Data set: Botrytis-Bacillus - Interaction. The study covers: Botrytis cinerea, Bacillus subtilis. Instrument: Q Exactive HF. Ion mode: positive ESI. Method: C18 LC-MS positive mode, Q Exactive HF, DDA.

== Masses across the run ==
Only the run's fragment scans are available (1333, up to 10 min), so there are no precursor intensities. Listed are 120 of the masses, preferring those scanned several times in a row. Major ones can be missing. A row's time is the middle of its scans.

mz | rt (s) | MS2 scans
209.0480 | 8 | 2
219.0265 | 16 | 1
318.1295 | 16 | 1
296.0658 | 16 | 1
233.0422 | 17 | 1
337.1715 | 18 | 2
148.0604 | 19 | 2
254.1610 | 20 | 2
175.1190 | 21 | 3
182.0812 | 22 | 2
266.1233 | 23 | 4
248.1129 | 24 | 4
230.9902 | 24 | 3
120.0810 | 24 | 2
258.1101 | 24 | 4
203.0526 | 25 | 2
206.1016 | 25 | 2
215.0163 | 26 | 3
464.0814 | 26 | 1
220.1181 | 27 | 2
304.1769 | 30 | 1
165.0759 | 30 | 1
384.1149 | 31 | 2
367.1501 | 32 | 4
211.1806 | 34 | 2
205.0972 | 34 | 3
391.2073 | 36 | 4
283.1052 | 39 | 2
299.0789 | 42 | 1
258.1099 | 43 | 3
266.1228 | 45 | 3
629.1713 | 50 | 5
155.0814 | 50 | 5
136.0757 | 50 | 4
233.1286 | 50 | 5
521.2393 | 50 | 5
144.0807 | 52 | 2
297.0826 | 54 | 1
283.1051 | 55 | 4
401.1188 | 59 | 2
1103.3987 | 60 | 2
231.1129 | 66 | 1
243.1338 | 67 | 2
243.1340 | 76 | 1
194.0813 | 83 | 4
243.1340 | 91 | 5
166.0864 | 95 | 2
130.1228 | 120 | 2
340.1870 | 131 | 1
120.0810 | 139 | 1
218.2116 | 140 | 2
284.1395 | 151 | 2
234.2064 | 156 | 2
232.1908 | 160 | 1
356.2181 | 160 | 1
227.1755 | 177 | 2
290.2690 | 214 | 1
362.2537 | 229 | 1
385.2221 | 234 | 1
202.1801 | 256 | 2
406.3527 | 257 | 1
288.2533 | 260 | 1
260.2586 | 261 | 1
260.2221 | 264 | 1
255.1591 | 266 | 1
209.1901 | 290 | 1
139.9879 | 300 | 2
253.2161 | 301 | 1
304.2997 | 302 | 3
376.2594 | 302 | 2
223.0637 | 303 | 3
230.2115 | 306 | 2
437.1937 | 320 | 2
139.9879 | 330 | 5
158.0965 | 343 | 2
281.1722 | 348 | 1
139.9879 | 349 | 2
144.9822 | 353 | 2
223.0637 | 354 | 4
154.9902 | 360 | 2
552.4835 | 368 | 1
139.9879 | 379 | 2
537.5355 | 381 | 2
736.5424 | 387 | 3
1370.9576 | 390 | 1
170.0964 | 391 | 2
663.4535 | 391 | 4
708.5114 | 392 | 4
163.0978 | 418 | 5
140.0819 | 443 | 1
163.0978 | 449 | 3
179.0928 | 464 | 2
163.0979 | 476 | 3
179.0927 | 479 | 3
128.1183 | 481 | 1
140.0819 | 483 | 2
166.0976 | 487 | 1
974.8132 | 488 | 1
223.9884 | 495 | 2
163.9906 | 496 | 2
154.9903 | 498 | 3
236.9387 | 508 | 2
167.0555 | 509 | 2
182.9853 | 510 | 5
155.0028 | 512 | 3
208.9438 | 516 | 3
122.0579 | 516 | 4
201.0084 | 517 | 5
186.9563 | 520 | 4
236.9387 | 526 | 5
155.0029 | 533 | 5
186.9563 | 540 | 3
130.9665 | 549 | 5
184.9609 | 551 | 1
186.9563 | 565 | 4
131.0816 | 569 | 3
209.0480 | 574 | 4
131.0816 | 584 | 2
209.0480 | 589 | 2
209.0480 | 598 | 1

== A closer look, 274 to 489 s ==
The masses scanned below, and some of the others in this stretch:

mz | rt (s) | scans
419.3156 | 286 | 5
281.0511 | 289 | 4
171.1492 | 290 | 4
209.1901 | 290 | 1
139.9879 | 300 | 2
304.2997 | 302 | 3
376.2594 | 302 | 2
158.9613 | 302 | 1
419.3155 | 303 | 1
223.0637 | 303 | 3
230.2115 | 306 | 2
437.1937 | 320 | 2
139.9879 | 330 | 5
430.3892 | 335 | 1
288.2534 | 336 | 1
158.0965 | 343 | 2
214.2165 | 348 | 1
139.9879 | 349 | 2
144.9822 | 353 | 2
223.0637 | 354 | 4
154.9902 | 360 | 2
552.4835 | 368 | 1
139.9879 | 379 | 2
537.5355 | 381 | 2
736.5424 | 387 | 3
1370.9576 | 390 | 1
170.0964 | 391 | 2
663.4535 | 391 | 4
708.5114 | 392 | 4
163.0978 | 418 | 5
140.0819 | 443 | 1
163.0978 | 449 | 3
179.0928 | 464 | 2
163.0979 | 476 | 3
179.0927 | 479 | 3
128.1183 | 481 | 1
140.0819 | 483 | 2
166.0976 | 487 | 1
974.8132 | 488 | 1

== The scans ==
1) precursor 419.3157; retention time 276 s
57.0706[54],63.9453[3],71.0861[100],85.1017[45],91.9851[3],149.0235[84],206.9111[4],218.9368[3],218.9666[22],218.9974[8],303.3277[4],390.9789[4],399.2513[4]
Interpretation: C26H43O4+; most likely C26H42O4 as [M+H]+. No structure assigned. Confidence 0.96. Likely class: Benzene and substituted derivatives.
Peak assignments:
  57.0706: C4H9+
  71.0861: C5H11+
  85.1017: C6H13+
  149.0235: C8H5O3+

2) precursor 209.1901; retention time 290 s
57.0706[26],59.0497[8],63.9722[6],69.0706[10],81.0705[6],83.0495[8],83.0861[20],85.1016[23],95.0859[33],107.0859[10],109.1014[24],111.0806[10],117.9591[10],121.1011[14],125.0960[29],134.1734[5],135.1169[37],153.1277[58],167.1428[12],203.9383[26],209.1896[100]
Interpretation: Ion formula C14H25O+; adduct and structure open. Confidence 1.00.
Peak assignments:
  57.0706: C4H9+
  59.0497: C3H7O+
  69.0706: C5H9+
  81.0705: C6H9+
  83.0495: C5H7O+
  83.0861: C6H11+
  85.1016: C6H13+
  95.0859: C7H11+
  107.0859: C8H11+
  109.1014: C8H13+
  111.0806: C7H11O+
  121.1011: C9H13+
  125.0960: C8H13O+
  135.1169: C10H15+
  153.1277: C10H17O+
  167.1428: C11H19O+
  209.1896: precursor

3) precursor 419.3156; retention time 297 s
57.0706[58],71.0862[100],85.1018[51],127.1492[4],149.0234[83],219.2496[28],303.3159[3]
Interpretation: C26H43O4+; most likely C26H42O4 as [M+H]+. No structure assigned. Confidence 0.97. Likely class: Benzene and substituted derivatives.
Peak assignments:
  57.0706: C4H9+
  71.0862: C5H11+
  85.1018: C6H13+
  149.0234: C8H5O3+

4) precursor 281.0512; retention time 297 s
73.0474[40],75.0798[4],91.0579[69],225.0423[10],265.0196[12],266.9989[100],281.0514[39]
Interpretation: Reads as siloxane background ion. Confidence 0.95.

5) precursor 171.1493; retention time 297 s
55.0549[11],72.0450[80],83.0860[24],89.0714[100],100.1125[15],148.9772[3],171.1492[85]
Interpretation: C9H19N2O+; most likely C9H18N2O as [M+H]+. No structure assigned. Confidence 0.90.
Peak assignments:
  55.0549: C4H7+
  72.0450: C3H6NO+
  83.0860: C6H11+
  89.0714: C3H9N2O+
  100.1125: C6H14N+
  171.1492: precursor
Candidates for C9H18N2O [M+H]+, with the chance of each:
  3-Cyclohexyl-1,1-dimethylurea, CN(C)C(=O)NC1CCCCC1 0.28
  not listed 0.72

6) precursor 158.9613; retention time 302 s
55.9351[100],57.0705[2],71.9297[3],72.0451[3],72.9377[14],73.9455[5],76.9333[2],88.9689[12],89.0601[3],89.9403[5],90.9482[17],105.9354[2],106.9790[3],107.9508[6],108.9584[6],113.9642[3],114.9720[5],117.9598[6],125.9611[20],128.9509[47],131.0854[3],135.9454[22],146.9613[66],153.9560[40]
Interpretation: Reads as salt cluster ion. Confidence 0.80.

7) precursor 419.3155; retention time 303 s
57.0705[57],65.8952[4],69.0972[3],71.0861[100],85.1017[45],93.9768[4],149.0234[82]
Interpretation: C26H43O4+; most likely C26H42O4 as [M+H]+. No structure assigned. Confidence 0.98. Likely class: Benzene and substituted derivatives.
Peak assignments:
  57.0705: C4H9+
  71.0861: C5H11+
  85.1017: C6H13+
  149.0234: C8H5O3+

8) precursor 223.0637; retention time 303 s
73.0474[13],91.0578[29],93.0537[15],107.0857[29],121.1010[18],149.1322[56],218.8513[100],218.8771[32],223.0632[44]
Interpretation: Reads as metal adduct ion. This scan alone may not settle the call. Confidence 0.82.

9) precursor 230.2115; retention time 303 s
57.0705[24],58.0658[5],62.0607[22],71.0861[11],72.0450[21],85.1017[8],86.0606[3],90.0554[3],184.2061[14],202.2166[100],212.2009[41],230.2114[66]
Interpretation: C13H28NO2+; most likely C13H27NO2 as [M+H]+. No structure assigned. Confidence 0.93.
Peak assignments:
  57.0705: C4H9+
  58.0658: C3H8N+
  62.0607: C2H8NO+
  71.0861: C5H11+
  72.0450: C3H6NO+
  85.1017: C6H13+
  184.2061: C12H26N+
  202.2166: C12H28NO+
  212.2009: C13H26NO+
  230.2114: precursor

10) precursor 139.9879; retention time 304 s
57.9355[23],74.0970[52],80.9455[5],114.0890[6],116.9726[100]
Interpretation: Reads as inorganic or metal-containing ion. Confidence 0.80.

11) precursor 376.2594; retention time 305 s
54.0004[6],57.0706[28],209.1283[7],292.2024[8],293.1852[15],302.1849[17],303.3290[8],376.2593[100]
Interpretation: Likely CC(C)(C)C(=O)Nc1cc(NC(=O)C(C)(C)C)cc(NC(=O)C(C)(C)C)c1 (C21H33N3O3, [M+H]+).

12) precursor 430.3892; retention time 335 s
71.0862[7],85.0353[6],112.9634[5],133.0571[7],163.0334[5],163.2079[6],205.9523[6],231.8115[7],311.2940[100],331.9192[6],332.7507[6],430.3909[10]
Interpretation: Best ion formula, uncertain: C25H52NO4+. Confidence 0.85.
Peak assignments:
  71.0862: C5H11+
  311.2940: C20H39O2+
  430.3909: precursor

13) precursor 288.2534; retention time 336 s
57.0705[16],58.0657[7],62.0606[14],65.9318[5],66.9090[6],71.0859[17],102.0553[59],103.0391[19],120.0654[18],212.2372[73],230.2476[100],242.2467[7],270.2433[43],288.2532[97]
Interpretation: C16H34NO3+; most likely C16H33NO3 as [M+H]+. No structure assigned. Confidence 0.97.
Peak assignments:
  57.0705: C4H9+
  58.0657: C3H8N+
  62.0606: C2H8NO+
  71.0859: C5H11+
  102.0553: C4H8NO2+
  103.0391: C4H7O3+
  120.0654: C4H10NO3+
  212.2372: C14H30N+
  230.2476: C14H32NO+
  270.2433: C16H32NO2+
  288.2532: precursor

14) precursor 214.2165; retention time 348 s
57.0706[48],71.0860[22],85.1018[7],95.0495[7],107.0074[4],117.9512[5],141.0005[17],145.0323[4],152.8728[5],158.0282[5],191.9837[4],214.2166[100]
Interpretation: Ion formula C13H28NO+; adduct and structure open. Confidence 1.00.
Peak assignments:
  57.0706: C4H9+
  71.0860: C5H11+
  85.1018: C6H13+
  214.2166: precursor

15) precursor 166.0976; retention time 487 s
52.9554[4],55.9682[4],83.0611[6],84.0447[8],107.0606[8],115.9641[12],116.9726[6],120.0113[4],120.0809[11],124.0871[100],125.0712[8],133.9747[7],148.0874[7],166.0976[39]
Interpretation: C8H12N3O+; most likely C8H11N3O as [M+H]+. No structure assigned. Confidence 0.94.
Peak assignments:
  83.0611: C4H7N2+
  84.0447: C4H6NO+
  107.0606: C6H7N2+
  124.0871: C6H10N3+
  125.0712: C6H9N2O+
  148.0874: C8H10N3+
  166.0976: precursor
Candidates for C8H11N3O [M+H]+, with the chance of each:
  N-(4,6-dimethylpyrimidin-2-yl)acetamide, CC(=O)Nc1nc(C)cc(C)n1 0.05
  N-(2,5-dimethylpyrimidin-4-yl)acetamide, CC(=O)Nc1nc(C)ncc1C (in silico) 0.05
  not listed 0.90

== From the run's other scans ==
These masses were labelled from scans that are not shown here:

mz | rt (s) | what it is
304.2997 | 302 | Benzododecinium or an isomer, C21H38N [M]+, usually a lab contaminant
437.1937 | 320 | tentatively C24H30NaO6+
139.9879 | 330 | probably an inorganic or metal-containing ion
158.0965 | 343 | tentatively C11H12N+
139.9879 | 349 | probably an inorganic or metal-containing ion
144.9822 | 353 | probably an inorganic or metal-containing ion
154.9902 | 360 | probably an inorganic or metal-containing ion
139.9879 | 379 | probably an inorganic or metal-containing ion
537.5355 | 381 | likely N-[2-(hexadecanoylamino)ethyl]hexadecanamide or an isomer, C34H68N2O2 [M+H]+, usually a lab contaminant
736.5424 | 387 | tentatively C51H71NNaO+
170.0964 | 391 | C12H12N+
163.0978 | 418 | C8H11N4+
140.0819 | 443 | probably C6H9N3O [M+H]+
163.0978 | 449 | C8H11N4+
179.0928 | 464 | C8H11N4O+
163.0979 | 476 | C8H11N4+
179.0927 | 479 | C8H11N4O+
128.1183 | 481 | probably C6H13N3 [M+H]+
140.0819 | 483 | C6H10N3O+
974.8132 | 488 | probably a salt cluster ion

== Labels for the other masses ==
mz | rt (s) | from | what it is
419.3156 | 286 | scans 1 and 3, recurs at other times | probably C26H42O4 [M+H]+ (perhaps background, or a peak's tail)
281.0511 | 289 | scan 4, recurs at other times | probably a siloxane background ion (perhaps background, or a peak's tail)
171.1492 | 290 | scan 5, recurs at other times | probably C9H18N2O [M+H]+ (perhaps background, or a peak's tail)
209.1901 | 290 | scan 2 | C14H25O+
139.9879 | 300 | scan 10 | probably an inorganic or metal-containing ion
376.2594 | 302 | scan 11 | likely CC(C)(C)C(=O)Nc1cc(NC(=O)C(C)(C)C)cc(NC(=O)C(C)(C)C)c1, C21H33N3O3 [M+H]+, usually a lab contaminant
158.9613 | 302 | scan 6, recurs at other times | probably a salt cluster ion (perhaps background, or a peak's tail)
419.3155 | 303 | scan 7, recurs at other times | probably C26H42O4 [M+H]+ (perhaps background, or a peak's tail)
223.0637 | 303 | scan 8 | probably a metal adduct ion
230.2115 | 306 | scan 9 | probably C13H27NO2 [M+H]+
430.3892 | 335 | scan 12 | tentatively C25H52NO4+
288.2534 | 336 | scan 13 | probably C16H33NO3 [M+H]+
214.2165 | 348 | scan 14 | C13H28NO+
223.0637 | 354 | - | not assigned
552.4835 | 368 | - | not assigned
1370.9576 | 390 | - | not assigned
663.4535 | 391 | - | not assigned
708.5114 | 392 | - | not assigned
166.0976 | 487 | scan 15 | probably C8H11N3O [M+H]+